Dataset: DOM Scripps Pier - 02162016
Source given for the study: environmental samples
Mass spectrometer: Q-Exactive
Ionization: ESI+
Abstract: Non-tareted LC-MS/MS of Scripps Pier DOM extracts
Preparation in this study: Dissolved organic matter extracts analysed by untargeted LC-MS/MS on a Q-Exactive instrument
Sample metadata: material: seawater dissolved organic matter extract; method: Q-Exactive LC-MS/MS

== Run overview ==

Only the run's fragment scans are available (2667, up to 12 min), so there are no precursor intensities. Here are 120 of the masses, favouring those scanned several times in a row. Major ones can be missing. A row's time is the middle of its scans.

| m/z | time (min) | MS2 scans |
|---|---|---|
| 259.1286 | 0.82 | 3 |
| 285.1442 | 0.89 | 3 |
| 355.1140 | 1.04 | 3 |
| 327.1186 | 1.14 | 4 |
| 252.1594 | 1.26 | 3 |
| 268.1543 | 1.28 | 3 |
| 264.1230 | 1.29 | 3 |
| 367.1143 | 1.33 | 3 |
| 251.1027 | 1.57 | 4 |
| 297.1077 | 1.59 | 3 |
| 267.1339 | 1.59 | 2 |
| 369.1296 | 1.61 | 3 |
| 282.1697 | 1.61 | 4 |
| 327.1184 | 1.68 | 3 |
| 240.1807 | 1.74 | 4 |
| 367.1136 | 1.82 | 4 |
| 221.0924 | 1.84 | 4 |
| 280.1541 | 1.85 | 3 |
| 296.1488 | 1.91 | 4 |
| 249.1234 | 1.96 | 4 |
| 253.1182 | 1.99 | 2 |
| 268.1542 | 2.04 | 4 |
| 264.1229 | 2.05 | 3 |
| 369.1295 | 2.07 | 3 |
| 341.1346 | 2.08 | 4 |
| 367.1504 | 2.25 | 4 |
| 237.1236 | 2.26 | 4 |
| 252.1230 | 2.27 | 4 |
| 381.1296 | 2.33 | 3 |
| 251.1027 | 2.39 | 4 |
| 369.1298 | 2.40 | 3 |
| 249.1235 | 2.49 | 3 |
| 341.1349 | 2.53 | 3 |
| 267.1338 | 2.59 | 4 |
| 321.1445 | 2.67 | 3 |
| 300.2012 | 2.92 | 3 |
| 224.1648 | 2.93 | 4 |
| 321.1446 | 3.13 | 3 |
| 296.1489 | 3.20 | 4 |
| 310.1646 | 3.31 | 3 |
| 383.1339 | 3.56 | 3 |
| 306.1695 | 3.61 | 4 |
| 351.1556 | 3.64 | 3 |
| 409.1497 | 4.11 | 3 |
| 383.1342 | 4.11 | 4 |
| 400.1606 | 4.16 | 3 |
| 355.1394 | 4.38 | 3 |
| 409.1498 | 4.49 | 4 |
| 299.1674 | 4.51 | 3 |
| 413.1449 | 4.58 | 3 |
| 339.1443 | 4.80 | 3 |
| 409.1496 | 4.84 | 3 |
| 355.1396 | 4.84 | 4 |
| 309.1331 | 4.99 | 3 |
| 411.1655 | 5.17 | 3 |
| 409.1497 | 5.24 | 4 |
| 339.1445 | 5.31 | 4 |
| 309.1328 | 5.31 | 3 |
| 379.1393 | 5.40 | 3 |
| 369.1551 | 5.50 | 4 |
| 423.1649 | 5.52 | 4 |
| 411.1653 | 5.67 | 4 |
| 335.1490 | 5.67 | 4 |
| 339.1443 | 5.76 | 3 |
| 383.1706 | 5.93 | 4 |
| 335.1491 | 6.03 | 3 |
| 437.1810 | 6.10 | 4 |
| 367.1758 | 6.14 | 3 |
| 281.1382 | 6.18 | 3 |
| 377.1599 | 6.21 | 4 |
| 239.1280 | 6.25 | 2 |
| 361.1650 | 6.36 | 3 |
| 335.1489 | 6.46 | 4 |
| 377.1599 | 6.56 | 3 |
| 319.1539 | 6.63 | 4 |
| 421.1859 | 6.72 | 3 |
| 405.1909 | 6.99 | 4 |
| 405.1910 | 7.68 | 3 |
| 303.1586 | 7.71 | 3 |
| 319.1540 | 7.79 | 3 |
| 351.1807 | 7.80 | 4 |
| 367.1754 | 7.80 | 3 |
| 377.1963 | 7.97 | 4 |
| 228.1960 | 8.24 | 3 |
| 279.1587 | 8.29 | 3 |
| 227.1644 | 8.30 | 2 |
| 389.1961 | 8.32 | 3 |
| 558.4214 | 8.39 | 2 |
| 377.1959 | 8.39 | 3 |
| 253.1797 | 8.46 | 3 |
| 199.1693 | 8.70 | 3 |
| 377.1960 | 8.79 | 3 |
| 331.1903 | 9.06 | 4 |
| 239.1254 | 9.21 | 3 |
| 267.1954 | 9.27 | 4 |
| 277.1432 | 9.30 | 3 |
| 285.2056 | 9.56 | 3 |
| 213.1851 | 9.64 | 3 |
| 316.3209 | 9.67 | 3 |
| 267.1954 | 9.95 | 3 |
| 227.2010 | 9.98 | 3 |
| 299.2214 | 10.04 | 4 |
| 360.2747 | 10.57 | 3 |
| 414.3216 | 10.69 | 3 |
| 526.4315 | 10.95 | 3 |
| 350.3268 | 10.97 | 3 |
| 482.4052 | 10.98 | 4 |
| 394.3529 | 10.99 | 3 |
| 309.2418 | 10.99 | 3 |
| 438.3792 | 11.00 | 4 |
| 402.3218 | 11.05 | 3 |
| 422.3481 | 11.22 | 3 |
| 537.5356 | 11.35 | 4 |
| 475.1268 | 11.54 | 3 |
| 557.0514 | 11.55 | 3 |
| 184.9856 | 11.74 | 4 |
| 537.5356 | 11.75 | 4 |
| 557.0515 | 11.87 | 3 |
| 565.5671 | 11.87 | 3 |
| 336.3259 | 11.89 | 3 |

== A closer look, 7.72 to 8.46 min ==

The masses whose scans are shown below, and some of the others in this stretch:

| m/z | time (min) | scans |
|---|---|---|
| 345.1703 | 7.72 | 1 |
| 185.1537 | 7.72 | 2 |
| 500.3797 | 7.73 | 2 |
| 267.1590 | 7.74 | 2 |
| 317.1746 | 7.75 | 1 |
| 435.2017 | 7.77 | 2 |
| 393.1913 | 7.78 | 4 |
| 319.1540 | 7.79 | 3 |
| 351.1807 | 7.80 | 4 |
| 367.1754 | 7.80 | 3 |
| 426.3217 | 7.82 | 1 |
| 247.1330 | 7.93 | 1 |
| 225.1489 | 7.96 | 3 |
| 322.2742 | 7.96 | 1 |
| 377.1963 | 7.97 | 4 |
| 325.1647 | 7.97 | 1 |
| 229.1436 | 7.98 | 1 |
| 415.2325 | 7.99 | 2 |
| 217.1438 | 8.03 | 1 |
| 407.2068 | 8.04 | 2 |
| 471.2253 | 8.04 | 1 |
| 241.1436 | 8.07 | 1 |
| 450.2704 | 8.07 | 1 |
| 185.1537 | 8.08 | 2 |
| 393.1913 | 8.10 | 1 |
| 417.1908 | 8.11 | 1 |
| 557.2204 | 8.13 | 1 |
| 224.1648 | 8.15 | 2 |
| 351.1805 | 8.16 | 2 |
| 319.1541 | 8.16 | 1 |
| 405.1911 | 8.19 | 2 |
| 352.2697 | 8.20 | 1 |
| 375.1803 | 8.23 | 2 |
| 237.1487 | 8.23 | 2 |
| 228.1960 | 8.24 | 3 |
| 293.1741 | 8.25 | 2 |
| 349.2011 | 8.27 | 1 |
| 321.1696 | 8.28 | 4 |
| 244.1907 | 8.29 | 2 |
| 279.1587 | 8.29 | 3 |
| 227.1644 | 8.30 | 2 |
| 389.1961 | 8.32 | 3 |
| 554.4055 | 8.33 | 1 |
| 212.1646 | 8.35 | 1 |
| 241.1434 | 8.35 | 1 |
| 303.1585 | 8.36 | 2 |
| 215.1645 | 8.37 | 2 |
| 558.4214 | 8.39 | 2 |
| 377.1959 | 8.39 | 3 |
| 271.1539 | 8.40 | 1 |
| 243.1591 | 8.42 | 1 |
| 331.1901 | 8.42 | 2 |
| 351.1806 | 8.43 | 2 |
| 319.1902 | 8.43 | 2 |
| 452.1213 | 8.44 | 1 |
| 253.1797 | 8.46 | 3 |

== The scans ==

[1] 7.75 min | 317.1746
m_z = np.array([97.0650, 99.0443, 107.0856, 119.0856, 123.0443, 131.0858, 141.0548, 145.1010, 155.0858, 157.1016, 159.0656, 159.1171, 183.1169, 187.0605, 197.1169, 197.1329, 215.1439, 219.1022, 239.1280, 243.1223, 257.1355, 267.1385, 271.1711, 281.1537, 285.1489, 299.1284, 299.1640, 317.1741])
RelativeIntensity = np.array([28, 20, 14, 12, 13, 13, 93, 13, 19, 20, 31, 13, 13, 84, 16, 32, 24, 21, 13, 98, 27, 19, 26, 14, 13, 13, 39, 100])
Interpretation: Ion formula C19H25O4+; adduct and structure open.
Peak assignments:
- m/z 97.0650 C6H9O+
- m/z 99.0443 C5H7O2+
- m/z 107.0856 C8H11+
- m/z 119.0856 C9H11+
- m/z 123.0443 C7H7O2+
- m/z 131.0858 C10H11+
- m/z 141.0548 C7H9O3+
- m/z 145.1010 C11H13+
- m/z 155.0858 C12H11+
- m/z 157.1016 C12H13+
- m/z 159.0656 C7H11O4+
- m/z 159.1171 C12H15+
- m/z 183.1169 C14H15+
- m/z 197.1169 C11H17O3+
- m/z 197.1329 C15H17+
- m/z 215.1439 C15H19O+
- m/z 219.1022 C13H15O3+
- m/z 239.1280 C13H19O4+
- m/z 267.1385 C18H19O2+
- m/z 281.1537 C19H21O2+
- m/z 285.1489 C18H21O3+
- m/z 299.1640 C19H23O3+
- m/z 317.1741 C19H25O4+ precursor

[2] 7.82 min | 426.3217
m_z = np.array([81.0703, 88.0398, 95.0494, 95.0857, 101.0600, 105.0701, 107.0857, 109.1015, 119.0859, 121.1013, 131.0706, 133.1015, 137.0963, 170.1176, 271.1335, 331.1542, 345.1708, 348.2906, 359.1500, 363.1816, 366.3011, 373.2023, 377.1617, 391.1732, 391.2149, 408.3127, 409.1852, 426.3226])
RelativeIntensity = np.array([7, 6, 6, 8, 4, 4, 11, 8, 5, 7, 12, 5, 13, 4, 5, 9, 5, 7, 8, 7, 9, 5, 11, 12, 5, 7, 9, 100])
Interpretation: Best ion formula, uncertain: C24H44NO5+.
Peak assignments:
- m/z 81.0703 C6H9+
- m/z 88.0398 C3H6NO2+
- m/z 95.0494 C6H7O+
- m/z 95.0857 C7H11+
- m/z 101.0600 C5H9O2+
- m/z 105.0701 C8H9+
- m/z 107.0857 C8H11+
- m/z 109.1015 C8H13+
- m/z 119.0859 C9H11+
- m/z 121.1013 C9H13+
- m/z 131.0706 C6H11O3+
- m/z 133.1015 C10H13+
- m/z 137.0963 C9H13O+
- m/z 170.1176 C9H16NO2+
- m/z 348.2906 C22H38NO2+
- m/z 366.3011 C22H40NO3+
- m/z 408.3127 C24H42NO4+
- m/z 426.3226 C24H44NO5+ precursor

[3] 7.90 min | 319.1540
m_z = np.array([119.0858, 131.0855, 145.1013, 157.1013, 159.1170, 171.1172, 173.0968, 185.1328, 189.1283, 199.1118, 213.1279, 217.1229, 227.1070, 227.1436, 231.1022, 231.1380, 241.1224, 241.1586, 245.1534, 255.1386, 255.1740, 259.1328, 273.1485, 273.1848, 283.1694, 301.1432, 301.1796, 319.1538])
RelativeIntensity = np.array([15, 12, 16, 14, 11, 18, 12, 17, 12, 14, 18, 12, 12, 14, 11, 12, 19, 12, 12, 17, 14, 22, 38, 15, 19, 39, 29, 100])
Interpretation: C18H23O5+; most likely C18H22O5 as [M+H]+. No structure assigned.
Peak assignments:
- m/z 119.0858 C9H11+
- m/z 131.0855 C10H11+
- m/z 145.1013 C11H13+
- m/z 157.1013 C12H13+
- m/z 159.1170 C12H15+
- m/z 171.1172 C13H15+
- m/z 173.0968 C12H13O+
- m/z 185.1328 C14H17+
- m/z 189.1283 C13H17O+
- m/z 199.1118 C14H15O+
- m/z 213.1279 C15H17O+
- m/z 217.1229 C14H17O2+
- m/z 227.1070 C15H15O2+
- m/z 227.1436 C16H19O+
- m/z 231.1022 C14H15O3+
- m/z 231.1380 C15H19O2+
- m/z 241.1224 C16H17O2+
- m/z 241.1586 C17H21O+
- m/z 245.1534 C16H21O2+
- m/z 255.1386 C17H19O2+
- m/z 259.1328 C16H19O3+
- m/z 273.1485 C17H21O3+
- m/z 301.1432 C18H21O4+
- m/z 319.1538 C18H23O5+ precursor

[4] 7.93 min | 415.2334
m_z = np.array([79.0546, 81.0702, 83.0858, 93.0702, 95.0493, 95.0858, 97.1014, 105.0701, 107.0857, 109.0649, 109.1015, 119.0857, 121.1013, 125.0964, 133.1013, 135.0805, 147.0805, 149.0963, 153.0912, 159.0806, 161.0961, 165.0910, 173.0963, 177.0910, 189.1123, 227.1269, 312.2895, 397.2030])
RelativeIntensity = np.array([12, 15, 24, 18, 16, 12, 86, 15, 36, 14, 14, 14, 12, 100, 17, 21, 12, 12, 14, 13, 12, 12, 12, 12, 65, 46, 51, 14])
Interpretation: C21H35O8+; most likely C21H34O8 as [M+H]+. No structure assigned.
Peak assignments:
- m/z 79.0546 C6H7+
- m/z 81.0702 C6H9+
- m/z 83.0858 C6H11+
- m/z 93.0702 C7H9+
- m/z 95.0493 C6H7O+
- m/z 95.0858 C7H11+
- m/z 97.1014 C7H13+
- m/z 105.0701 C8H9+
- m/z 107.0857 C8H11+
- m/z 109.0649 C7H9O+
- m/z 109.1015 C8H13+
- m/z 119.0857 C9H11+
- m/z 121.1013 C9H13+
- m/z 125.0964 C8H13O+
- m/z 133.1013 C10H13+
- m/z 135.0805 C9H11O+
- m/z 147.0805 C10H11O+
- m/z 149.0963 C10H13O+
- m/z 153.0912 C9H13O2+
- m/z 159.0806 C11H11O+
- m/z 161.0961 C11H13O+
- m/z 165.0910 C10H13O2+
- m/z 173.0963 C12H13O+
- m/z 177.0910 C11H13O2+
- m/z 189.1123 C9H17O4+

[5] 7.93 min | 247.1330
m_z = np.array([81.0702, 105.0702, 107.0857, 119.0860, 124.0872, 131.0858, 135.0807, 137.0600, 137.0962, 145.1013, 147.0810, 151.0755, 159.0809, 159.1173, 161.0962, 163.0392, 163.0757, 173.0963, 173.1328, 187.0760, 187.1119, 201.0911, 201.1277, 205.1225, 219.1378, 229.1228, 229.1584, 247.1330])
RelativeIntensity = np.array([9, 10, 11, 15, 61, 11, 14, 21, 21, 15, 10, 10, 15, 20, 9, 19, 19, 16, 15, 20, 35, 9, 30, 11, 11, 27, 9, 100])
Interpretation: Ion formula C15H19O3+; adduct and structure open.
Peak assignments:
- m/z 81.0702 C6H9+
- m/z 105.0702 C8H9+
- m/z 107.0857 C8H11+
- m/z 119.0860 C9H11+
- m/z 131.0858 C10H11+
- m/z 135.0807 C9H11O+
- m/z 137.0600 C8H9O2+
- m/z 137.0962 C9H13O+
- m/z 145.1013 C11H13+
- m/z 147.0810 C10H11O+
- m/z 151.0755 C9H11O2+
- m/z 159.0809 C11H11O+
- m/z 159.1173 C12H15+
- m/z 161.0962 C11H13O+
- m/z 163.0392 C9H7O3+
- m/z 163.0757 C10H11O2+
- m/z 173.0963 C12H13O+
- m/z 173.1328 C13H17+
- m/z 187.0760 C12H11O2+
- m/z 187.1119 C13H15O+
- m/z 201.0911 C13H13O2+
- m/z 201.1277 C14H17O+
- m/z 205.1225 C13H17O2+
- m/z 219.1378 C14H19O2+
- m/z 229.1228 C15H17O2+
- m/z 247.1330 C15H19O3+ precursor

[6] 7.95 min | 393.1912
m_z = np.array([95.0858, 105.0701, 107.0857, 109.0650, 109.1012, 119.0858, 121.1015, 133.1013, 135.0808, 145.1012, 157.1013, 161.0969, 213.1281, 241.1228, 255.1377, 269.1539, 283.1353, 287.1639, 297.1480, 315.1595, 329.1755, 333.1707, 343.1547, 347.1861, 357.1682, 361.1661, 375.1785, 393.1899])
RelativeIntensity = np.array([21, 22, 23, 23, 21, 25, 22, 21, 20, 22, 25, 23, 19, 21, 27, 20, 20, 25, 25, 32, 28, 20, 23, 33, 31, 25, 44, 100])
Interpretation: C21H29O7+; most likely C21H28O7 as [M+H]+. No structure assigned.
Peak assignments:
- m/z 95.0858 C7H11+
- m/z 105.0701 C8H9+
- m/z 107.0857 C8H11+
- m/z 109.0650 C7H9O+
- m/z 109.1012 C8H13+
- m/z 119.0858 C9H11+
- m/z 121.1015 C9H13+
- m/z 133.1013 C10H13+
- m/z 135.0808 C9H11O+
- m/z 145.1012 C11H13+
- m/z 157.1013 C12H13+
- m/z 161.0969 C11H13O+
- m/z 213.1281 C15H17O+
- m/z 241.1228 C16H17O2+
- m/z 255.1377 C17H19O2+
- m/z 269.1539 C18H21O2+
- m/z 287.1639 C18H23O3+
- m/z 297.1480 C19H21O3+
- m/z 315.1595 C19H23O4+
- m/z 329.1755 C20H25O4+
- m/z 333.1707 C19H25O5+
- m/z 343.1547 C20H23O5+
- m/z 347.1861 C20H27O5+
- m/z 361.1661 C20H25O6+
- m/z 393.1899 C21H29O7+ precursor

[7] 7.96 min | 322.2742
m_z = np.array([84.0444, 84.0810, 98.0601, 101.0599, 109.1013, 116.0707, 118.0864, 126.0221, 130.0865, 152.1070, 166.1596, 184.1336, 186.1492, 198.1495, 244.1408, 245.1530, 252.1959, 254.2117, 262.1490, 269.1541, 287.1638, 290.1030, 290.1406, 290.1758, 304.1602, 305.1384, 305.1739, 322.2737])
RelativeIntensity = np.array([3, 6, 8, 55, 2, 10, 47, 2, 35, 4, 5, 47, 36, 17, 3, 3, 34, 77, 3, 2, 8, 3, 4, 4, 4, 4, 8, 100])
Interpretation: C20H36NO2+; most likely C20H35NO2 as [M+H]+. No structure assigned.
Peak assignments:
- m/z 84.0444 C4H6NO+
- m/z 84.0810 C5H10N+
- m/z 98.0601 C5H8NO+
- m/z 101.0599 C5H9O2+
- m/z 116.0707 C5H10NO2+
- m/z 118.0864 C5H12NO2+
- m/z 130.0865 C6H12NO2+
- m/z 152.1070 C9H14NO+
- m/z 166.1596 C11H20N+
- m/z 184.1336 C10H18NO2+
- m/z 186.1492 C10H20NO2+
- m/z 198.1495 C11H20NO2+
- m/z 252.1959 C15H26NO2+
- m/z 254.2117 C15H28NO2+
- m/z 322.2737 C20H36NO2+ precursor

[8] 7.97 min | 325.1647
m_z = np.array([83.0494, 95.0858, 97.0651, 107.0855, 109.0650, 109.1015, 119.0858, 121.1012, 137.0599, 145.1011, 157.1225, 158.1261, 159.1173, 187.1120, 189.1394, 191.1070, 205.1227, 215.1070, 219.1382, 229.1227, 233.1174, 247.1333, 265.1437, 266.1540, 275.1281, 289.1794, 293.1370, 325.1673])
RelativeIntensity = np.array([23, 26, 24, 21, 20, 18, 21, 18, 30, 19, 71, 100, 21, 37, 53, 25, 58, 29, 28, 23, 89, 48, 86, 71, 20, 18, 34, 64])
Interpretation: Neutral losses: C2H4O2 to 265.1437, C6H12O6 to 145.1011. Low-mass fragments fit 159.1173 C12H15+, 157.1225 C9H17O2+, 145.1011 C11H13+, 121.1012 C9H13+, 119.0858 C9H11+, 109.1015 C8H13+, 109.0650 C7H9O+, 107.0855 C8H11+, 97.0651 C6H9O+, 95.0858 C7H11+, 83.0494 C5H7O+.

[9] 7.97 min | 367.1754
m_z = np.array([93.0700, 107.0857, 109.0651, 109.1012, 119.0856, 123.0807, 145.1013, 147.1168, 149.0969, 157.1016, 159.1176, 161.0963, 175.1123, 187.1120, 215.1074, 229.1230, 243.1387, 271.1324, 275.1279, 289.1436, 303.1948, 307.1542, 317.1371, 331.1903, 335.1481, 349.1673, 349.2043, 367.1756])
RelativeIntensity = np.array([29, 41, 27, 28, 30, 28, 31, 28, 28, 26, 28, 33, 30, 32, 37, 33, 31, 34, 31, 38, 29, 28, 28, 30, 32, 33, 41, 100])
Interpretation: C19H27O7+; most likely C19H26O7 as [M+H]+. No structure assigned.
Peak assignments:
- m/z 93.0700 C7H9+
- m/z 107.0857 C8H11+
- m/z 109.0651 C7H9O+
- m/z 109.1012 C8H13+
- m/z 119.0856 C9H11+
- m/z 123.0807 C8H11O+
- m/z 145.1013 C11H13+
- m/z 147.1168 C11H15+
- m/z 149.0969 C10H13O+
- m/z 157.1016 C12H13+
- m/z 159.1176 C12H15+
- m/z 161.0963 C11H13O+
- m/z 175.1123 C12H15O+
- m/z 187.1120 C13H15O+
- m/z 215.1074 C14H15O2+
- m/z 229.1230 C15H17O2+
- m/z 243.1387 C16H19O2+
- m/z 271.1324 C17H19O3+
- m/z 275.1279 C16H19O4+
- m/z 289.1436 C17H21O4+
- m/z 307.1542 C17H23O5+
- m/z 335.1481 C18H23O6+
- m/z 367.1756 C19H27O7+ precursor

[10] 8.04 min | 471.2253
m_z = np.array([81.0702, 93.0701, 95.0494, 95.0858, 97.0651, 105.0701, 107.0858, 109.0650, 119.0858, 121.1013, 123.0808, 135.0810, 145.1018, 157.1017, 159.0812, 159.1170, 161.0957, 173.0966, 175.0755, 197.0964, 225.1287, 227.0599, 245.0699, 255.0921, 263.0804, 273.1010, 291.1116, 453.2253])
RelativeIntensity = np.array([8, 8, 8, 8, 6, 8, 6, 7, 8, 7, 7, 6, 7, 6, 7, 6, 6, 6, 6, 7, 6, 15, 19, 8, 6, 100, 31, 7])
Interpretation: Low-mass fragments fit 159.1170 C12H15+, 157.1017 C12H13+, 145.1018 C11H13+, 135.0810 C9H11O+, 123.0808 C8H11O+, 121.1013 C9H13+, 119.0858 C9H11+, 109.0650 C7H9O+, 107.0858 C8H11+, 105.0701 C8H9+, 97.0651 C6H9O+, 95.0858 C7H11+, 95.0494 C6H7O+, 93.0701 C7H9+, 81.0702 C6H9+.

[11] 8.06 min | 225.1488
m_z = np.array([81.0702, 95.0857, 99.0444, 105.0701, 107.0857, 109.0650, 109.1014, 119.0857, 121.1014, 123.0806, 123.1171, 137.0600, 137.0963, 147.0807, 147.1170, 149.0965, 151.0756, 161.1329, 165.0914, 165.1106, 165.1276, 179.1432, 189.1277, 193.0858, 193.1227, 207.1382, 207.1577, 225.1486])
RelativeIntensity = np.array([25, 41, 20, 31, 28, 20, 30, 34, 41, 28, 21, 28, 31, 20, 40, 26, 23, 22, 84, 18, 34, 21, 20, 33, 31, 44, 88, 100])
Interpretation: C13H21O3+; most likely C13H20O3 as [M+H]+. No structure assigned.
Peak assignments:
- m/z 81.0702 C6H9+
- m/z 95.0857 C7H11+
- m/z 99.0444 C5H7O2+
- m/z 105.0701 C8H9+
- m/z 107.0857 C8H11+
- m/z 109.0650 C7H9O+
- m/z 109.1014 C8H13+
- m/z 119.0857 C9H11+
- m/z 121.1014 C9H13+
- m/z 123.0806 C8H11O+
- m/z 123.1171 C9H15+
- m/z 137.0600 C8H9O2+
- m/z 137.0963 C9H13O+
- m/z 147.0807 C10H11O+
- m/z 147.1170 C11H15+
- m/z 149.0965 C10H13O+
- m/z 151.0756 C9H11O2+
- m/z 161.1329 C12H17+
- m/z 165.0914 C10H13O2+
- m/z 165.1276 C11H17O+
- m/z 179.1432 C12H19O+
- m/z 189.1277 C13H17O+
- m/z 193.1227 C12H17O2+
- m/z 207.1382 C13H19O2+
- m/z 225.1486 C13H21O3+ precursor

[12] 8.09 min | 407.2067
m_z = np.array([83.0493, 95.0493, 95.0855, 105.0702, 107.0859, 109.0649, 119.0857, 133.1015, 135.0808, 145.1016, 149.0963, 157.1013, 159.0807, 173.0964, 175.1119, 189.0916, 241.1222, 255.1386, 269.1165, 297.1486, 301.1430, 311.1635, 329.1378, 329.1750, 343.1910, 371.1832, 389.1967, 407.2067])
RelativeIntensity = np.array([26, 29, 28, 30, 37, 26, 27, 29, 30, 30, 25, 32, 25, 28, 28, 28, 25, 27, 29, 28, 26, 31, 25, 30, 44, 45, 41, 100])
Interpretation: C22H31O7+; most likely C22H30O7 as [M+H]+. No structure assigned.
Peak assignments:
- m/z 83.0493 C5H7O+
- m/z 95.0493 C6H7O+
- m/z 95.0855 C7H11+
- m/z 105.0702 C8H9+
- m/z 107.0859 C8H11+
- m/z 109.0649 C7H9O+
- m/z 119.0857 C9H11+
- m/z 133.1015 C10H13+
- m/z 135.0808 C9H11O+
- m/z 145.1016 C11H13+
- m/z 149.0963 C10H13O+
- m/z 157.1013 C12H13+
- m/z 159.0807 C11H11O+
- m/z 173.0964 C12H13O+
- m/z 175.1119 C12H15O+
- m/z 189.0916 C12H13O2+
- m/z 241.1222 C16H17O2+
- m/z 255.1386 C17H19O2+
- m/z 297.1486 C19H21O3+
- m/z 301.1430 C18H21O4+
- m/z 311.1635 C20H23O3+
- m/z 329.1378 C19H21O5+
- m/z 329.1750 C20H25O4+
- m/z 343.1910 C21H27O4+
- m/z 389.1967 C22H29O6+
- m/z 407.2067 C22H31O7+ precursor

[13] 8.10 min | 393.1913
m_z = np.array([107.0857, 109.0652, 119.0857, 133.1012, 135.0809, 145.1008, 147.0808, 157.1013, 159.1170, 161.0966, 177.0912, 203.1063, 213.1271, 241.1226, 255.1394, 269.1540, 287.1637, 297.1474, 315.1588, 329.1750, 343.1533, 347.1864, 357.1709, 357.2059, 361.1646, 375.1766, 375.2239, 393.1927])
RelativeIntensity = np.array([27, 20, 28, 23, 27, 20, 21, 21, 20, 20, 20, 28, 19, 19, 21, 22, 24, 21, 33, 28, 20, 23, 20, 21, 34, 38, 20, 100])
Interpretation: C21H29O7+; most likely C21H28O7 as [M+H]+. No structure assigned.
Peak assignments:
- m/z 107.0857 C8H11+
- m/z 109.0652 C7H9O+
- m/z 119.0857 C9H11+
- m/z 133.1012 C10H13+
- m/z 135.0809 C9H11O+
- m/z 145.1008 C11H13+
- m/z 147.0808 C10H11O+
- m/z 157.1013 C12H13+
- m/z 159.1170 C12H15+
- m/z 161.0966 C11H13O+
- m/z 177.0912 C11H13O2+
- m/z 203.1063 C13H15O2+
- m/z 213.1271 C15H17O+
- m/z 241.1226 C16H17O2+
- m/z 269.1540 C18H21O2+
- m/z 287.1637 C18H23O3+
- m/z 315.1588 C19H23O4+
- m/z 329.1750 C20H25O4+
- m/z 343.1533 C20H23O5+
- m/z 347.1864 C20H27O5+
- m/z 357.1709 C21H25O5+
- m/z 361.1646 C20H25O6+
- m/z 393.1927 C21H29O7+ precursor

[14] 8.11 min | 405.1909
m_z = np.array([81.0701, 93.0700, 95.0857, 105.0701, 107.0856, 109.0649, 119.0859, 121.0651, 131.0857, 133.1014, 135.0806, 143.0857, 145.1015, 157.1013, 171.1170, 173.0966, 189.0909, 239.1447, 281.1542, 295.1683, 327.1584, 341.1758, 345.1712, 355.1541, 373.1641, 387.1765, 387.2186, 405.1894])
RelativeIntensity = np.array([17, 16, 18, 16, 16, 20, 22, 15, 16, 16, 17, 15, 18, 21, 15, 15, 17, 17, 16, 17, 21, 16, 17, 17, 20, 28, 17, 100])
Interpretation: C22H29O7+; most likely C22H28O7 as [M+H]+. No structure assigned.
Peak assignments:
- m/z 81.0701 C6H9+
- m/z 93.0700 C7H9+
- m/z 95.0857 C7H11+
- m/z 105.0701 C8H9+
- m/z 107.0856 C8H11+
- m/z 109.0649 C7H9O+
- m/z 119.0859 C9H11+
- m/z 121.0651 C8H9O+
- m/z 131.0857 C10H11+
- m/z 133.1014 C10H13+
- m/z 135.0806 C9H11O+
- m/z 143.0857 C11H11+
- m/z 145.1015 C11H13+
- m/z 157.1013 C12H13+
- m/z 171.1170 C13H15+
- m/z 173.0966 C12H13O+
- m/z 189.0909 C12H13O2+
- m/z 281.1542 C19H21O2+
- m/z 327.1584 C20H23O4+
- m/z 341.1758 C21H25O4+
- m/z 345.1712 C20H25O5+
- m/z 355.1541 C21H23O5+
- m/z 373.1641 C21H25O6+
- m/z 405.1894 C22H29O7+ precursor

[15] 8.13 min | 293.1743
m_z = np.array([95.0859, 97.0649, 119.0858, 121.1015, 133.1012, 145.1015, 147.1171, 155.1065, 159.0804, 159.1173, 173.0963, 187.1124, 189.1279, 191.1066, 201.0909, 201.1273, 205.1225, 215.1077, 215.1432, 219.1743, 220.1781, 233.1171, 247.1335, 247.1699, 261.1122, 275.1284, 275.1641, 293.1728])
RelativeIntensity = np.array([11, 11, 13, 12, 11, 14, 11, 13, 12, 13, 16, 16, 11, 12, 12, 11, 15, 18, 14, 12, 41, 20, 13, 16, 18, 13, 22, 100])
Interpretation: Neutral losses: H2O to 275.1641, CH2O2 to 247.1699, C2H6O to 247.1335, C2H2O3 to 219.1743. Low-mass fragments fit 159.1173 C12H15+, 155.1065 C9H15O2+, 147.1171 C11H15+, 145.1015 C11H13+, 133.1012 C10H13+, 121.1015 C9H13+, 119.0858 C9H11+, 97.0649 C6H9O+, 95.0859 C7H11+.

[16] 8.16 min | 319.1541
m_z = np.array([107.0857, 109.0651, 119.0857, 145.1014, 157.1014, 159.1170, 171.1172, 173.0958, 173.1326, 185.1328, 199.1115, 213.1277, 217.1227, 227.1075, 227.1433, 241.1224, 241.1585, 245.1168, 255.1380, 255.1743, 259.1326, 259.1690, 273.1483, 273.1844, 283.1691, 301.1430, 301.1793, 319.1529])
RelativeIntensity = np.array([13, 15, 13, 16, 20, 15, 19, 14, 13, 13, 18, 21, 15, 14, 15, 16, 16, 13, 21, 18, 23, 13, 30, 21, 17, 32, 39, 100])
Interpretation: Ion formula C18H23O5+; adduct and structure open.
Peak assignments:
- m/z 107.0857 C8H11+
- m/z 109.0651 C7H9O+
- m/z 119.0857 C9H11+
- m/z 145.1014 C11H13+
- m/z 157.1014 C12H13+
- m/z 159.1170 C12H15+
- m/z 171.1172 C13H15+
- m/z 173.0958 C12H13O+
- m/z 173.1326 C13H17+
- m/z 185.1328 C14H17+
- m/z 199.1115 C14H15O+
- m/z 213.1277 C15H17O+
- m/z 217.1227 C14H17O2+
- m/z 227.1075 C15H15O2+
- m/z 227.1433 C16H19O+
- m/z 241.1224 C16H17O2+
- m/z 241.1585 C17H21O+
- m/z 245.1168 C15H17O3+
- m/z 255.1380 C17H19O2+
- m/z 259.1326 C16H19O3+
- m/z 273.1483 C17H21O3+
- m/z 301.1430 C18H21O4+
- m/z 319.1529 C18H23O5+ precursor

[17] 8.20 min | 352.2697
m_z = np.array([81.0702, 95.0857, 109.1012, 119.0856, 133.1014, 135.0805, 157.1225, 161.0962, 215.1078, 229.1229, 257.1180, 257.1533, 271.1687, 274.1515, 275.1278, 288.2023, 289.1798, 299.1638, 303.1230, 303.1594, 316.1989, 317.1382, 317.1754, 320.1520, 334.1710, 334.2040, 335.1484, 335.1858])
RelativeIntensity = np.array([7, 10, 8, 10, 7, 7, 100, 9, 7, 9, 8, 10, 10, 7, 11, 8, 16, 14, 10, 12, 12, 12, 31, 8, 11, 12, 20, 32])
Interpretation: Low-mass fragments fit 135.0805 C9H11O+, 133.1014 C10H13+, 119.0856 C9H11+, 109.1012 C8H13+, 95.0857 C7H11+, 81.0702 C6H9+.

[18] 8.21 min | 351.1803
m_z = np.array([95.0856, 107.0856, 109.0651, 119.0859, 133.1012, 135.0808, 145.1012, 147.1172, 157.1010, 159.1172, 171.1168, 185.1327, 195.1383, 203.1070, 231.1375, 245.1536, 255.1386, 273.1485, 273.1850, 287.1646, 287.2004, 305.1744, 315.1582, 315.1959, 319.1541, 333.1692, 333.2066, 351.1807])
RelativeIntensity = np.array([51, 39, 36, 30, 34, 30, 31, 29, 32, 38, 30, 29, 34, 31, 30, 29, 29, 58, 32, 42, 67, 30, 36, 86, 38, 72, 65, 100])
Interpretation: C19H27O6+; most likely C19H26O6 as [M+H]+. No structure assigned.
Peak assignments:
- m/z 95.0856 C7H11+
- m/z 107.0856 C8H11+
- m/z 109.0651 C7H9O+
- m/z 119.0859 C9H11+
- m/z 133.1012 C10H13+
- m/z 135.0808 C9H11O+
- m/z 145.1012 C11H13+
- m/z 147.1172 C11H15+
- m/z 157.1010 C12H13+
- m/z 159.1172 C12H15+
- m/z 171.1168 C13H15+
- m/z 185.1327 C14H17+
- m/z 195.1383 C12H19O2+
- m/z 203.1070 C13H15O2+
- m/z 231.1375 C15H19O2+
- m/z 245.1536 C16H21O2+
- m/z 255.1386 C17H19O2+
- m/z 273.1485 C17H21O3+
- m/z 273.1850 C18H25O2+
- m/z 287.1646 C18H23O3+
- m/z 305.1744 C18H25O4+
- m/z 319.1541 C18H23O5+
- m/z 333.1692 C19H25O5+
- m/z 351.1807 C19H27O6+ precursor

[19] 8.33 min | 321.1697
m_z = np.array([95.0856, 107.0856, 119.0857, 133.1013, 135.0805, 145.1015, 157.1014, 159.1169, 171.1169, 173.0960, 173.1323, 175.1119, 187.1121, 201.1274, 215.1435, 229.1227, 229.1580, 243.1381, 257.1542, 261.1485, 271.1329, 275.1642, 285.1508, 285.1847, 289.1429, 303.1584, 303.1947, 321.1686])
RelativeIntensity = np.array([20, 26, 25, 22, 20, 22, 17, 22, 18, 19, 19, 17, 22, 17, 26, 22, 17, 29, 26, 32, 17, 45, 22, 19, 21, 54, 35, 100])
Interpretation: C18H25O5+; most likely C18H24O5 as [M+H]+. No structure assigned.
Peak assignments:
- m/z 95.0856 C7H11+
- m/z 107.0856 C8H11+
- m/z 119.0857 C9H11+
- m/z 133.1013 C10H13+
- m/z 135.0805 C9H11O+
- m/z 145.1015 C11H13+
- m/z 157.1014 C12H13+
- m/z 159.1169 C12H15+
- m/z 171.1169 C13H15+
- m/z 173.0960 C12H13O+
- m/z 173.1323 C13H17+
- m/z 175.1119 C12H15O+
- m/z 187.1121 C13H15O+
- m/z 201.1274 C14H17O+
- m/z 215.1435 C15H19O+
- m/z 229.1227 C15H17O2+
- m/z 243.1381 C16H19O2+
- m/z 257.1542 C17H21O2+
- m/z 261.1485 C16H21O3+
- m/z 271.1329 C17H19O3+
- m/z 275.1642 C17H23O3+
- m/z 289.1429 C17H21O4+
- m/z 303.1584 C18H23O4+
- m/z 321.1686 C18H25O5+ precursor

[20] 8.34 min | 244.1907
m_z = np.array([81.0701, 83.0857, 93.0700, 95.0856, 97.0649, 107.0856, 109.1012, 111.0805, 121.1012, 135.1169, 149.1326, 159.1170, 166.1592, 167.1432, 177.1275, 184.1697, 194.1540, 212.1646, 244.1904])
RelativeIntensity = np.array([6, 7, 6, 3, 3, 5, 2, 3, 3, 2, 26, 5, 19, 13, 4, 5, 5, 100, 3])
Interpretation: C13H26NO3+; most likely C13H25NO3 as [M+H]+. No structure assigned. Class: Fatty Acyls.
Peak assignments:
- m/z 81.0701 C6H9+
- m/z 83.0857 C6H11+
- m/z 93.0700 C7H9+
- m/z 107.0856 C8H11+
- m/z 149.1326 C11H17+
- m/z 159.1170 C12H15+
- m/z 166.1592 C11H20N+
- m/z 167.1432 C11H19O+
- m/z 184.1697 C11H22NO+
- m/z 194.1540 C12H20NO+
- m/z 212.1646 C12H22NO2+
- m/z 244.1904 C13H26NO3+ precursor

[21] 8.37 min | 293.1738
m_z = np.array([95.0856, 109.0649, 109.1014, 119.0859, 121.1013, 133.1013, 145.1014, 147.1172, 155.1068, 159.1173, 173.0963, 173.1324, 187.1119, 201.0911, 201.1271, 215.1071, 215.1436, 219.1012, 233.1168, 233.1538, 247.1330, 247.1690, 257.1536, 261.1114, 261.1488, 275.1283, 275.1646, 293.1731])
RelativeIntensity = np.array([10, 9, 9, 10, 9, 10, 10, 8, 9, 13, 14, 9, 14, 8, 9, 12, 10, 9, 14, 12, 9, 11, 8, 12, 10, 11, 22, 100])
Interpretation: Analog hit: parthenolide | C=C1C(=O)OC2C1CCC(C)=CCCC1(C)OC21 | [M+H]+ | delta +44.0262 | +C2H4O. Ion C17H25O4+, neutral C17H24O4. The formula is firmer than the structure.
Peak assignments:
- m/z 95.0856 C7H11+
- m/z 109.0649 C7H9O+
- m/z 109.1014 C8H13+
- m/z 119.0859 C9H11+
- m/z 121.1013 C9H13+
- m/z 133.1013 C10H13+
- m/z 145.1014 C11H13+
- m/z 147.1172 C11H15+
- m/z 159.1173 C12H15+
- m/z 173.0963 C12H13O+
- m/z 187.1119 C13H15O+
- m/z 201.1271 C14H17O+
- m/z 215.1071 C14H15O2+
- m/z 215.1436 C15H19O+
- m/z 219.1012 C13H15O3+
- m/z 233.1168 C14H17O3+
- m/z 233.1538 C15H21O2+
- m/z 247.1330 C15H19O3+
- m/z 247.1690 C16H23O2+
- m/z 257.1536 C17H21O2+
- m/z 275.1646 C17H23O3+
- m/z 293.1731 C17H25O4+ precursor

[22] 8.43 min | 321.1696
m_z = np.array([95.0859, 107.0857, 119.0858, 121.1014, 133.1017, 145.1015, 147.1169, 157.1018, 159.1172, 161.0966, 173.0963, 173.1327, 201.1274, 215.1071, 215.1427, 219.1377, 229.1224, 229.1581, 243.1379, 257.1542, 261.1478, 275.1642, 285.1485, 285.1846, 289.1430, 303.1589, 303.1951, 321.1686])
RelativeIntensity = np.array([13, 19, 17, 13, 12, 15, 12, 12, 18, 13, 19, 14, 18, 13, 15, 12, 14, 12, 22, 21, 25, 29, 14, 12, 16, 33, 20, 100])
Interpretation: C18H25O5+; most likely C18H24O5 as [M+H]+. No structure assigned.
Peak assignments:
- m/z 95.0859 C7H11+
- m/z 107.0857 C8H11+
- m/z 119.0858 C9H11+
- m/z 121.1014 C9H13+
- m/z 133.1017 C10H13+
- m/z 145.1015 C11H13+
- m/z 147.1169 C11H15+
- m/z 157.1018 C12H13+
- m/z 159.1172 C12H15+
- m/z 161.0966 C11H13O+
- m/z 173.0963 C12H13O+
- m/z 173.1327 C13H17+
- m/z 201.1274 C14H17O+
- m/z 215.1071 C14H15O2+
- m/z 215.1427 C15H19O+
- m/z 219.1377 C14H19O2+
- m/z 229.1224 C15H17O2+
- m/z 229.1581 C16H21O+
- m/z 243.1379 C16H19O2+
- m/z 257.1542 C17H21O2+
- m/z 275.1642 C17H23O3+
- m/z 285.1485 C18H21O3+
- m/z 289.1430 C17H21O4+
- m/z 303.1589 C18H23O4+
- m/z 321.1686 C18H25O5+ precursor

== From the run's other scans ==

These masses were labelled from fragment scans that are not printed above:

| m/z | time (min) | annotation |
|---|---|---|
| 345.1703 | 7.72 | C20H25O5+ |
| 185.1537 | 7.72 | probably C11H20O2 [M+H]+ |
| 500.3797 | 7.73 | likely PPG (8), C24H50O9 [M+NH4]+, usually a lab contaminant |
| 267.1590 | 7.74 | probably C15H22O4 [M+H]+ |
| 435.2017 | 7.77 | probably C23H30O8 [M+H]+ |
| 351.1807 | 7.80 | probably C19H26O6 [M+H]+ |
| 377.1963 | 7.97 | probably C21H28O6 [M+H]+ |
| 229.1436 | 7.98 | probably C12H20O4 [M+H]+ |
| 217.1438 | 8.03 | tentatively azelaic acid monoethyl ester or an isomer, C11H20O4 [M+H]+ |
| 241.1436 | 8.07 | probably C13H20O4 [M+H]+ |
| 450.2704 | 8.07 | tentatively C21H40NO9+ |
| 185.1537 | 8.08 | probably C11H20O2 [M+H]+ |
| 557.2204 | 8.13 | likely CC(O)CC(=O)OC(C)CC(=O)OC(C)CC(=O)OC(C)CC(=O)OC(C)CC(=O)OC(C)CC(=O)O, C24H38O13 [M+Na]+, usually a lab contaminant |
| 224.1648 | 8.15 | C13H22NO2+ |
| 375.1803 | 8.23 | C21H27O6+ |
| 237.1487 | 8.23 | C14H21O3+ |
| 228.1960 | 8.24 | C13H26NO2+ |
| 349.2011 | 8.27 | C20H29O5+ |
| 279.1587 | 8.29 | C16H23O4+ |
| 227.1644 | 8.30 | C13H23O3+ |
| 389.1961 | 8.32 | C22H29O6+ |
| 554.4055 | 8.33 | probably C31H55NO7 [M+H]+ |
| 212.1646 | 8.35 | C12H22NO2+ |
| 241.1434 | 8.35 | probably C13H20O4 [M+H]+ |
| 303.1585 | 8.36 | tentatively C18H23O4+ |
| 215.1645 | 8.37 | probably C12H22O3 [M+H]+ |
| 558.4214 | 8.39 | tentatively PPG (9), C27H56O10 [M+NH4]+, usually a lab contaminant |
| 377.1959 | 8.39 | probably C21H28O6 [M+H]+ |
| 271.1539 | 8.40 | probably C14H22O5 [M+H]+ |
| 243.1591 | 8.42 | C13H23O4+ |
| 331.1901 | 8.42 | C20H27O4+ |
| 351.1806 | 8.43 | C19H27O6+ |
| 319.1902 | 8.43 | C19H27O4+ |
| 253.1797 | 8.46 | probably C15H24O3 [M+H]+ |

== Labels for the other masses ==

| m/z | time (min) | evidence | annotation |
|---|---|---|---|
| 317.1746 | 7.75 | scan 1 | C19H25O4+ |
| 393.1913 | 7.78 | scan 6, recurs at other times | probably C21H28O7 [M+H]+ (perhaps background, or a peak's tail) |
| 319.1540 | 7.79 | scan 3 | probably C18H22O5 [M+H]+ |
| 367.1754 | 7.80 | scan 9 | probably C19H26O7 [M+H]+ |
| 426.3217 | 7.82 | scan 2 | tentatively C24H44NO5+ |
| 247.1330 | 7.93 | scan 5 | C15H19O3+ |
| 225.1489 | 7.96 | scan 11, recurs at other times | probably C13H20O3 [M+H]+ (perhaps background, or a peak's tail) |
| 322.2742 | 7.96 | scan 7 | probably C20H35NO2 [M+H]+ |
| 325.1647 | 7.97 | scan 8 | no label |
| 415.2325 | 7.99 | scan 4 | probably C21H34O8 [M+H]+ |
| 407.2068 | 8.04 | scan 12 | probably C22H30O7 [M+H]+ |
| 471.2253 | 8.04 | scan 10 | no label |
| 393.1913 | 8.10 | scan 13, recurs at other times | probably C21H28O7 [M+H]+ (perhaps background, or a peak's tail) |
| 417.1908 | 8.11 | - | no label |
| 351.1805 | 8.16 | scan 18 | probably C19H26O6 [M+H]+ |
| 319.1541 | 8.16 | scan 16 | C18H23O5+ |
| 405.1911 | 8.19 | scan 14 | probably C22H28O7 [M+H]+ |
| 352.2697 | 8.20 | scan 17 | no label |
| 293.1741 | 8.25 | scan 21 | probably C17H24O4 [M+H]+ |
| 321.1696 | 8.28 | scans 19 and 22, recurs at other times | probably C18H24O5 [M+H]+ (perhaps background, or a peak's tail) |
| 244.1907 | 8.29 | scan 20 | probably C13H25NO3 [M+H]+ |
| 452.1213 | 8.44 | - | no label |